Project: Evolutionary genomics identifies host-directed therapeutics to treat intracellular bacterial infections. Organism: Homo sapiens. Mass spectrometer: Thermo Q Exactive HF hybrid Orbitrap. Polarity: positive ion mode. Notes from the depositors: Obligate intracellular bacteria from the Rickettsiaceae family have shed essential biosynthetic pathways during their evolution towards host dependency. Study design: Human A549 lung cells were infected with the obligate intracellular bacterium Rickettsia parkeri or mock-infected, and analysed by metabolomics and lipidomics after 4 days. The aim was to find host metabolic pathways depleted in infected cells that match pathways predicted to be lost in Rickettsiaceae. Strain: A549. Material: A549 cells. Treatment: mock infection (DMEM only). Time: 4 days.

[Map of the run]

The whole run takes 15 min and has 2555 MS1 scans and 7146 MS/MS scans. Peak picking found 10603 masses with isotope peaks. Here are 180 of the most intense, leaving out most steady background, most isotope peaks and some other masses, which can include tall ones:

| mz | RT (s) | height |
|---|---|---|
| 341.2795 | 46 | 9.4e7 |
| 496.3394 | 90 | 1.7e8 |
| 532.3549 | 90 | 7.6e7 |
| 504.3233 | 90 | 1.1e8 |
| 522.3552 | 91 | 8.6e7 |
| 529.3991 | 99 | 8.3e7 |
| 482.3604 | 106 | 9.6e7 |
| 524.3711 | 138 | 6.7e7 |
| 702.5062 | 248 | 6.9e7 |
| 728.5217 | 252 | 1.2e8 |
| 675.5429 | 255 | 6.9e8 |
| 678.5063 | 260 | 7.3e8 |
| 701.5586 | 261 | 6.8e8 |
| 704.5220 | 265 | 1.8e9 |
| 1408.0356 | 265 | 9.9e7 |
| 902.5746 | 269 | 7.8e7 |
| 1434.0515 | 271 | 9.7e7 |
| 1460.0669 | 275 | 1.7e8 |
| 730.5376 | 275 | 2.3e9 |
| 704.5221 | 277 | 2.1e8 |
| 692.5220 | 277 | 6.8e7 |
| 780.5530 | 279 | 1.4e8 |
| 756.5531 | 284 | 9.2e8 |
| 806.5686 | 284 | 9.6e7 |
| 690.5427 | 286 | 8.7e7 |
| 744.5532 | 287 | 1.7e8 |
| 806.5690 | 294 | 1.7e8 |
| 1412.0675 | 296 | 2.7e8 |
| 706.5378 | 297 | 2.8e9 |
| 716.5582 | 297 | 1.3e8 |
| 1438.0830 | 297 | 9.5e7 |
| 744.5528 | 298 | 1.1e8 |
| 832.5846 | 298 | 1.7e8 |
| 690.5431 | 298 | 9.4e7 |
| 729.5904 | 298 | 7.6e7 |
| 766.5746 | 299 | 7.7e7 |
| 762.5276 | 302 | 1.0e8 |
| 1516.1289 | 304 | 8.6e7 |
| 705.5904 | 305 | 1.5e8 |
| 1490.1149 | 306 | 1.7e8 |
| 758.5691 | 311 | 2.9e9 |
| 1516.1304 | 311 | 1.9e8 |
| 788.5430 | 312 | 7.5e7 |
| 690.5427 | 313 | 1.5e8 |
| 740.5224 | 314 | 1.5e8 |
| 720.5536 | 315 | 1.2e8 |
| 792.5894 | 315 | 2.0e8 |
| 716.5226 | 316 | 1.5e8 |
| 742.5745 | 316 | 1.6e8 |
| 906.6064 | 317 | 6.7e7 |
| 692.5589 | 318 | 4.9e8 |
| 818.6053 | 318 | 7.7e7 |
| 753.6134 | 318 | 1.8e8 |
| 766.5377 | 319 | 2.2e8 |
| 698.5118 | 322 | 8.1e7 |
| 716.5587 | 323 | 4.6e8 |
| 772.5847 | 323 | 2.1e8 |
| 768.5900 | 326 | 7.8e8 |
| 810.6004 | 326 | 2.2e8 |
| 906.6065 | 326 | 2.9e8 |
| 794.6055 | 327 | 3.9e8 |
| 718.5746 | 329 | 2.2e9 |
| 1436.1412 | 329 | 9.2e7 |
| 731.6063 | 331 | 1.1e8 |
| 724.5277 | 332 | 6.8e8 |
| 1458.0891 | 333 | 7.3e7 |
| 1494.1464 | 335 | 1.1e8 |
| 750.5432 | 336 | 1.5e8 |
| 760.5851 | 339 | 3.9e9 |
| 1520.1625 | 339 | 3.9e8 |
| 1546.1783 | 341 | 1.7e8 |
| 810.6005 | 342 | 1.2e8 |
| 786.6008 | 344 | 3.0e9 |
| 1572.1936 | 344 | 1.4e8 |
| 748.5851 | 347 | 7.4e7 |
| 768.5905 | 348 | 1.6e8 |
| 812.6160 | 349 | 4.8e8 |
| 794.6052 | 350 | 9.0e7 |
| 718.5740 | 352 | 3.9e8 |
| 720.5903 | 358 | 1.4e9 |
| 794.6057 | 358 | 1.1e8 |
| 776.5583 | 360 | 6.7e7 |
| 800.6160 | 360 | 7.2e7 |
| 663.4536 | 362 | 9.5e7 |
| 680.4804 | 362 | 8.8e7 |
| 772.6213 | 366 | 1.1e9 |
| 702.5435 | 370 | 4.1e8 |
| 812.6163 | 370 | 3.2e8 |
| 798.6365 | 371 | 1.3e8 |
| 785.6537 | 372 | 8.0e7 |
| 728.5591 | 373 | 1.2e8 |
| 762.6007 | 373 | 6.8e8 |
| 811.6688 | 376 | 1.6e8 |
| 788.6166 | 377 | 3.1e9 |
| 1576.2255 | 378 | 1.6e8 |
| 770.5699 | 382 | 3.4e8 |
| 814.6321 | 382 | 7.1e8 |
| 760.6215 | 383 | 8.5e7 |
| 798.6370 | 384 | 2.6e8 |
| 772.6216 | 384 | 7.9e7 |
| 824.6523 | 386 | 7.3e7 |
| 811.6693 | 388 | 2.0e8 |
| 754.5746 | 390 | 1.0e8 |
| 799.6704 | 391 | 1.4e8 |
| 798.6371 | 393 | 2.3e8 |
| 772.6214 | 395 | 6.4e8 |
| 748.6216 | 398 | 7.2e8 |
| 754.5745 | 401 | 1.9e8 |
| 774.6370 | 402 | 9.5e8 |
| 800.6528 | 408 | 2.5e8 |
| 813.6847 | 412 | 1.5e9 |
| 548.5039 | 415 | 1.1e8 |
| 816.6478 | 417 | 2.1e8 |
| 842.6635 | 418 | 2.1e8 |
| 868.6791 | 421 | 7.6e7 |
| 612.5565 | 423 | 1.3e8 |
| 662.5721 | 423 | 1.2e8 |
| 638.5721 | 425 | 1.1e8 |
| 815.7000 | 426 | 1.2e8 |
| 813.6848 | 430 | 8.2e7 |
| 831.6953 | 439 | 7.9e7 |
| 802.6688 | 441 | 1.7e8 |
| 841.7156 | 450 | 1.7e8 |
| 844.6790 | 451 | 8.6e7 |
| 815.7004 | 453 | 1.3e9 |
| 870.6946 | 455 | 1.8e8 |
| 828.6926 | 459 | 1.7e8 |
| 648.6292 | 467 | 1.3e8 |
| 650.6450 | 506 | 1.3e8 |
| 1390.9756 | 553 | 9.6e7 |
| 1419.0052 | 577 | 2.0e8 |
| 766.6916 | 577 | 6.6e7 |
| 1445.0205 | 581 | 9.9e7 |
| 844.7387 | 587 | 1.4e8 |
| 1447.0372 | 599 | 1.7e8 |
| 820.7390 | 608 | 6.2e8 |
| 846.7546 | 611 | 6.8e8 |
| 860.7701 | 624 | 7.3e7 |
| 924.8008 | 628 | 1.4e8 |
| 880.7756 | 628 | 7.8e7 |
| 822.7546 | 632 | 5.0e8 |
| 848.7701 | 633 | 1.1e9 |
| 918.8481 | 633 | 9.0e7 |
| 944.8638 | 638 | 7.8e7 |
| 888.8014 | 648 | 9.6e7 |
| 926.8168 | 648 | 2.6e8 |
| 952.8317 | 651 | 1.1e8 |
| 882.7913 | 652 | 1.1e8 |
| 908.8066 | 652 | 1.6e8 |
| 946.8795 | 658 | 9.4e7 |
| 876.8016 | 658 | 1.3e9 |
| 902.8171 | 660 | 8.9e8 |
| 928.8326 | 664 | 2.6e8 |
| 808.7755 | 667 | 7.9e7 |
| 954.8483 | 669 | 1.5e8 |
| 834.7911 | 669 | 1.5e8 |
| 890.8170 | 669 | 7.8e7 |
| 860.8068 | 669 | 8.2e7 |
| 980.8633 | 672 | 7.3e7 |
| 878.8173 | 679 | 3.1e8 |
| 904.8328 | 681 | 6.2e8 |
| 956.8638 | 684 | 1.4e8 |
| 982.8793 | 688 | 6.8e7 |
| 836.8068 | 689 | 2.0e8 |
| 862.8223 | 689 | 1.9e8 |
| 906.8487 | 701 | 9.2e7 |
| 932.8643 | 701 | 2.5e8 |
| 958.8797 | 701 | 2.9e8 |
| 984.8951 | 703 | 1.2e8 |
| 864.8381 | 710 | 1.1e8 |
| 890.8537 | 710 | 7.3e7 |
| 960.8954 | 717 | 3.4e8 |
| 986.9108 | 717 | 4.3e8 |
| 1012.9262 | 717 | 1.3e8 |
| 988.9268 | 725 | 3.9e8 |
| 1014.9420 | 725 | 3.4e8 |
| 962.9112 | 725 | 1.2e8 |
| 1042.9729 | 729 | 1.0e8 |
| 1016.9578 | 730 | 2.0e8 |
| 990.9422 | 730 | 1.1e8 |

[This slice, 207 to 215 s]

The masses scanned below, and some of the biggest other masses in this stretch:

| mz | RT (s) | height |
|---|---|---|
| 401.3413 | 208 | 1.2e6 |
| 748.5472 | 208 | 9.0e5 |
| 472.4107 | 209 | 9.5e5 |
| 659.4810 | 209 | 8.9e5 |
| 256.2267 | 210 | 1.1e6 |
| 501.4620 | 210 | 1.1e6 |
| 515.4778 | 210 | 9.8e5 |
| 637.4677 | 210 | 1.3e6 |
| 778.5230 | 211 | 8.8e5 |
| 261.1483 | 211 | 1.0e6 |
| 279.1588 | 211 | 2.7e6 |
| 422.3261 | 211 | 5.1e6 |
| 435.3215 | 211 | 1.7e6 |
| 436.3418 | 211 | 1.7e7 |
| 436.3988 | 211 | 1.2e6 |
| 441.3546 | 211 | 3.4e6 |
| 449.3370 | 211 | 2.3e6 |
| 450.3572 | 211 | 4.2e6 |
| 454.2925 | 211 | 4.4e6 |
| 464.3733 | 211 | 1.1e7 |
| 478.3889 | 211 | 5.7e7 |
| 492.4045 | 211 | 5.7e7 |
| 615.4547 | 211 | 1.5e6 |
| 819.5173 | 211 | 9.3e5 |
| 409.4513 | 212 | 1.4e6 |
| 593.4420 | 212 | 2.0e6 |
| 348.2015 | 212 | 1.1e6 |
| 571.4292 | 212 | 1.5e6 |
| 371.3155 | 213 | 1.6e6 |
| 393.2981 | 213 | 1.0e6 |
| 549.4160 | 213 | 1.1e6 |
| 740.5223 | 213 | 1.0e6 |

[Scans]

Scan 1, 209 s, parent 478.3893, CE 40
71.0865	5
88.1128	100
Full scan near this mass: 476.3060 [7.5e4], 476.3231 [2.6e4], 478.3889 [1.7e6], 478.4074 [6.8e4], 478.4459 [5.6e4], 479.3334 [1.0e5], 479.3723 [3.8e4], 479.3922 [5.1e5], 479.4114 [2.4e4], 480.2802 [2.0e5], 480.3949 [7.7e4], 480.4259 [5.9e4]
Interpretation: Tentative composition C29H52NO4+. (p = 0.84).
Peak formulas, by exact mass:
  m/z 71.0865 C5H11+
  m/z 88.1128 C5H14N+

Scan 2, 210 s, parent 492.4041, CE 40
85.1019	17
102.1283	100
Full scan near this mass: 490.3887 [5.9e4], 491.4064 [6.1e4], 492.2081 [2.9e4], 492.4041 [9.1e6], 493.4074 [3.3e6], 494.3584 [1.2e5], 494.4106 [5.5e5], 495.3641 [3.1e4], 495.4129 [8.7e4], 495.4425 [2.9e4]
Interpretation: Tentative composition C30H54NO4+. (p = 0.81).
Peak formulas, by exact mass:
  m/z 85.1019 C6H13+

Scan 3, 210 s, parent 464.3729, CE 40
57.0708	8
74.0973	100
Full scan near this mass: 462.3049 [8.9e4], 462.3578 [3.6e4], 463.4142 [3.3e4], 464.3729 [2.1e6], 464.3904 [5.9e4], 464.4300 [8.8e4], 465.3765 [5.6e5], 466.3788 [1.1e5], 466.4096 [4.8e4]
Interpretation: Tentative composition C28H50NO4+. (p = 0.78).
Peak formulas, by exact mass:
  m/z 57.0708 C4H9+
  m/z 74.0973 C4H12N+

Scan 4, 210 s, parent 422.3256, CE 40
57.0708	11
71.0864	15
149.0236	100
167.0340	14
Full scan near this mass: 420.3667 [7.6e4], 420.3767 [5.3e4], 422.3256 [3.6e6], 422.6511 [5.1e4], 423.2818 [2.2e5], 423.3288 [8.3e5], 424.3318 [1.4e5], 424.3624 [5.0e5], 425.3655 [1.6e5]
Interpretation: Likely formula C25H40O4 ([M+NH4]+, ion C25H44NO4+). (p = 0.94).
Peak formulas, by exact mass:
  m/z 57.0708 C4H9+
  m/z 71.0864 C5H11+
  m/z 149.0236 C8H5O3+
  m/z 167.0340 C8H7O4+

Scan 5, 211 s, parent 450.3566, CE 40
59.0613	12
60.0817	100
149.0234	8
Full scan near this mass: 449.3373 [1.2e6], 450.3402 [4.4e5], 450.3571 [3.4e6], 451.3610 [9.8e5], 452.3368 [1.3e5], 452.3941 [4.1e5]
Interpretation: Low-mass fragments fit 60.0817 C3H10N+, 59.0613 C2H7N2+. Formula candidates: C27H48NO4+, score 0.24.

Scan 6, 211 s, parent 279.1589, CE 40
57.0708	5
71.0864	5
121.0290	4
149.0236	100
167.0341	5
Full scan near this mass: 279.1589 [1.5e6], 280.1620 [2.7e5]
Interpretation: Tentatively MEHP, CCCCC(CC)COC(=O)c1ccccc1C(=O)O (C16H22O4, [M+H]+). (p = 0.66).
Peak formulas, by exact mass:
  m/z 57.0708 C4H9+
  m/z 71.0864 C5H11+
  m/z 121.0290 C7H5O2+ (C9H18O2 lost)
  m/z 149.0236 C8H5O3+ (C8H18O lost)
  m/z 167.0341 C8H7O4+ (C8H16 lost)
Structure candidates for C16H22O4 [M+H]+, most likely first:
  0.66 MEHP, CCCCC(CC)COC(=O)c1ccccc1C(=O)O
  0.04 Octyl hydrogen phthalate, CCCCCCCCOC(=O)c1ccccc1C(=O)O
  0.30 something else

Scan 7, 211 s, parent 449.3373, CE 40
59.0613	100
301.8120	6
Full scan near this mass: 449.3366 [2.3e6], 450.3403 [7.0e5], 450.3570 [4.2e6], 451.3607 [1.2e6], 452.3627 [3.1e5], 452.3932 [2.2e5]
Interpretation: Tentative composition C26H45N2O4+. (p = 0.79).
Peak formulas, by exact mass:
  m/z 59.0613 C2H7N2+
Structure candidates for C26H41NO4 [M+NH4]+, most likely first:
  0.12 CC(CCC(=O)NCC(=O)O)C1CCC2C3CC=C4CC(O)CCC4(C)C3CCC12C
  0.88 something else

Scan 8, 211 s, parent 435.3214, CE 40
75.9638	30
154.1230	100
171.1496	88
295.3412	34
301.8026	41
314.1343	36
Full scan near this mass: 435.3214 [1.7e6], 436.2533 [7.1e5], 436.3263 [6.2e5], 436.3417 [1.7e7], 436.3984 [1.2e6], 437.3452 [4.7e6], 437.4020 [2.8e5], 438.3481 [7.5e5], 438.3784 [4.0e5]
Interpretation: Tentative composition C25H43N2O4+. (p = 0.60).
Peak formulas, by exact mass:
  m/z 154.1230 C9H16NO+
  m/z 171.1496 C9H19N2O+

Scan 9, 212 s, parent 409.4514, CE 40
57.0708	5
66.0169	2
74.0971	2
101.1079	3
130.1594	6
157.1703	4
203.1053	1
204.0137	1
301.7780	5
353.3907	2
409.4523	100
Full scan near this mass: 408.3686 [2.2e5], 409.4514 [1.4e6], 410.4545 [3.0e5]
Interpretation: The ion is C27H57N2+. Another ion of the same compound would help confirm this. (p = 0.96).
Peak formulas, by exact mass:
  m/z 57.0708 C4H9+
  m/z 74.0971 C4H12N+
  m/z 101.1079 C5H13N2+
  m/z 130.1594 C8H20N+
  m/z 157.1703 C9H21N2+
  m/z 353.3907 C23H49N2+ (C4H8 lost)
  m/z 409.4523 C27H57N2+ (precursor)

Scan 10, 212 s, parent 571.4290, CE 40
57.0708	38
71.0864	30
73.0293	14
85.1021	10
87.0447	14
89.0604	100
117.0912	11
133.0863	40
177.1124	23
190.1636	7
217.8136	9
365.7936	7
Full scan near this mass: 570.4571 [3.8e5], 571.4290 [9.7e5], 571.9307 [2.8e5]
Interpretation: Low-mass fragments fit 133.0863 C6H13O3+, 89.0604 C4H9O2+, 87.0447 C4H7O2+, 85.1021 C6H13+, 73.0293 C3H5O2+, 71.0864 C5H11+, 57.0708 C4H9+.

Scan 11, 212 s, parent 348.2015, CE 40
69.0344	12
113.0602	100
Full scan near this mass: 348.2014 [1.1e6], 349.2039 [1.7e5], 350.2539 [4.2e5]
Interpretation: Tentatively Tetraethylene glycol dimethacrylate, C=C(C)C(=O)OCCOCCOCCOCCOC(=O)C(=C)C or a related isomer (C16H26O7, [M+NH4]+). (p = 0.51).
Peak formulas, by exact mass:
  m/z 69.0344 C4H5O+
  m/z 113.0602 C6H9O2+
Structure candidates for C16H26O7 [M+NH4]+, most likely first:
  0.40 Tetraethylene glycol dimethacrylate, C=C(C)C(=O)OCCOCCOCCOCCOC(=O)C(=C)C
  0.60 something else

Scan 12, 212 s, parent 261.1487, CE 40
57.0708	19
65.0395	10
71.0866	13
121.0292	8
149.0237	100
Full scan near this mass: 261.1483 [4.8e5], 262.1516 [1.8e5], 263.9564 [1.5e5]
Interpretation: The ion is C16H21O3+. (p = 1.00). Likely class: Benzene and substituted derivatives.
Peak formulas, by exact mass:
  m/z 57.0708 C4H9+
  m/z 65.0395 C5H5+ (C11H16O3 lost)
  m/z 71.0866 C5H11+ (C11H10O3 lost)
  m/z 121.0292 C7H5O2+ (C9H16O lost)
  m/z 149.0237 C8H5O3+ (C8H16 lost)

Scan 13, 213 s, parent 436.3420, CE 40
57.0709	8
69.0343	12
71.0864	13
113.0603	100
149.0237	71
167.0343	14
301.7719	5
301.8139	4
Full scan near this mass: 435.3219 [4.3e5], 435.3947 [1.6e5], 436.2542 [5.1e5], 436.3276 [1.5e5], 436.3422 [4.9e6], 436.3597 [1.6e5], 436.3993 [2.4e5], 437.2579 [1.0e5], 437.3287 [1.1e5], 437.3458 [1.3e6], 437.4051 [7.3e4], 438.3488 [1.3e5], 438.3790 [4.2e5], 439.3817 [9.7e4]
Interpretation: Likely formula C26H42O4 ([M+NH4]+, ion C26H46NO4+). (p = 0.83).
Peak formulas, by exact mass:
  m/z 57.0709 C4H9+
  m/z 69.0343 C4H5O+
  m/z 71.0864 C5H11+
  m/z 113.0603 C6H9O2+
  m/z 149.0237 C8H5O3+
  m/z 167.0343 C8H7O4+

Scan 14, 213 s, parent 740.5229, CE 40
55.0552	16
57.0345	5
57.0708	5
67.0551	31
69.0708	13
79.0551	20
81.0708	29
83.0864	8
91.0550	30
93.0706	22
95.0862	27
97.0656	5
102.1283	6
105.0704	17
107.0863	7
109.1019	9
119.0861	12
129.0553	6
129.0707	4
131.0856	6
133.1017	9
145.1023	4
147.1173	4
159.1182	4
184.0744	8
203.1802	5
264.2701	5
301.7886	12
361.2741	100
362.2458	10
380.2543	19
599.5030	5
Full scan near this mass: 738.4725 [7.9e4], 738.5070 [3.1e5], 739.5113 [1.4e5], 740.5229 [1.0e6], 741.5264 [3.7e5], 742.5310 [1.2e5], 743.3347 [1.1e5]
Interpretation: The ion is C41H75NO8P+. (p = 0.97). Likely class: Glycerophospholipids.
Peak formulas, by exact mass:
  m/z 55.0552 C4H7+
  m/z 57.0345 C3H5O+
  m/z 57.0708 C4H9+
  m/z 67.0551 C5H7+
  m/z 69.0708 C5H9+
  m/z 79.0551 C6H7+
  m/z 81.0708 C6H9+
  m/z 83.0864 C6H11+
  m/z 91.0550 C7H7+
  m/z 93.0706 C7H9+
  m/z 95.0862 C7H11+
  m/z 97.0656 C6H9O+
  m/z 102.1283 C6H16N+
  m/z 105.0704 C8H9+
  m/z 107.0863 C8H11+
  m/z 109.1019 C8H13+
  m/z 119.0861 C9H11+
  m/z 129.0553 C6H9O3+
  m/z 129.0707 C10H9+
  m/z 131.0856 C10H11+
  m/z 133.1017 C10H13+
  m/z 145.1023 C11H13+
  m/z 147.1173 C11H15+
  m/z 159.1182 C12H15+
  m/z 184.0744 C5H15NO4P+
  m/z 203.1802 C15H23+
  m/z 264.2701 C18H34N+

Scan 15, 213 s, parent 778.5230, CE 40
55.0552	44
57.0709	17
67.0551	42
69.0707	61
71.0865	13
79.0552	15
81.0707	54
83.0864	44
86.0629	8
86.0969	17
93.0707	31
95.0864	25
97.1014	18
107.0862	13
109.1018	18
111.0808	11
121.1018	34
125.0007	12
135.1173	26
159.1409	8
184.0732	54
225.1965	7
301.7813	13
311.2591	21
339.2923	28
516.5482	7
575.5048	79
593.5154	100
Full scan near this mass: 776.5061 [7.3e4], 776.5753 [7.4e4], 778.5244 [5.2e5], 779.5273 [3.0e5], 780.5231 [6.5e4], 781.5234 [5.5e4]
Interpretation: Tentatively the lipid PS 34:1;O (C40H76NO11P, [M+H]+). (p = 0.57).
Peak formulas, by exact mass:
  m/z 55.0552 C4H7+
  m/z 57.0709 C4H9+
  m/z 67.0551 C5H7+
  m/z 69.0707 C5H9+
  m/z 71.0865 C5H11+
  m/z 79.0552 C6H7+
  m/z 81.0707 C6H9+
  m/z 83.0864 C6H11+
  m/z 86.0969 C5H12N+
  m/z 93.0707 C7H9+
  m/z 95.0864 C7H11+
  m/z 97.1014 C7H13+
  m/z 107.0862 C8H11+
  m/z 109.1018 C8H13+
  m/z 111.0808 C7H11O+
  m/z 121.1018 C9H13+
  m/z 125.0007 C2H6O4P+
  m/z 135.1173 C10H15+
  m/z 311.2591 C19H35O3+
  m/z 339.2923 C21H39O3+
  m/z 575.5048 C37H67O4+
  m/z 593.5154 C37H69O5+ (C3H8NO6P lost)

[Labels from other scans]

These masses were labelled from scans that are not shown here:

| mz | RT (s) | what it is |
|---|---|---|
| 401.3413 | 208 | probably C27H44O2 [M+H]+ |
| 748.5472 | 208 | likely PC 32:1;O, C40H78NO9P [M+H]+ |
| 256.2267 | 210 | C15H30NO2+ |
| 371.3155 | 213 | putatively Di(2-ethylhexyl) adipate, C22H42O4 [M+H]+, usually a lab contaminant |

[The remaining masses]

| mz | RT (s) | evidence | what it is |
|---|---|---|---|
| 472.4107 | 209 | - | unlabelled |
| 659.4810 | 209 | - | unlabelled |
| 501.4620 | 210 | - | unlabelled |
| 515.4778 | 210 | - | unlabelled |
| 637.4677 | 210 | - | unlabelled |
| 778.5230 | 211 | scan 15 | tentatively PS 34:1;O, C40H76NO11P [M+H]+ |
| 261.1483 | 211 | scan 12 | C16H21O3+ |
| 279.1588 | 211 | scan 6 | tentatively MEHP, C16H22O4 [M+H]+, usually a lab contaminant |
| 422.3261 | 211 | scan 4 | probably C25H40O4 [M+NH4]+ |
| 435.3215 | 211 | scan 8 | tentatively C25H43N2O4+ |
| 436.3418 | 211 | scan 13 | probably C26H42O4 [M+NH4]+ |
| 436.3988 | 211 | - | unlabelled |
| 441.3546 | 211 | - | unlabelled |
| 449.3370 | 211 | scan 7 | tentatively C26H45N2O4+ |
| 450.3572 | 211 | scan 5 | unlabelled |
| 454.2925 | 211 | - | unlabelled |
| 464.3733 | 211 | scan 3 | tentatively C28H50NO4+ |
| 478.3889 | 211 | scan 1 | tentatively C29H52NO4+ |
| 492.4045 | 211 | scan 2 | tentatively C30H54NO4+ |
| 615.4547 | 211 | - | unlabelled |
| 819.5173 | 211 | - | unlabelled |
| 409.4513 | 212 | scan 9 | probably C27H57N2+ |
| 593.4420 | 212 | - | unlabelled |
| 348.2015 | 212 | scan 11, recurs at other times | tentatively Tetraethylene glycol dimethacrylate or an isomer, C16H26O7 [M+NH4]+, usually a lab contaminant (perhaps background, or a peak's tail) |
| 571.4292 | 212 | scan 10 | unlabelled |
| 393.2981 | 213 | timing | probably [M+Na]+ of the molecule that gives 371.3155 (putatively Di(2-ethylhexyl) adipate), usually a lab contaminant |
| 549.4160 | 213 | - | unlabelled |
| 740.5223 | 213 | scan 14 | C41H75NO8P+ |

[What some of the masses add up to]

- At 213 s, 2 masses probably come from one molecule, putatively Di(2-ethylhexyl) adipate (C22H42O4), usually a lab contaminant: 371.3155 [M+H]+ and 393.2981 [M+Na]+.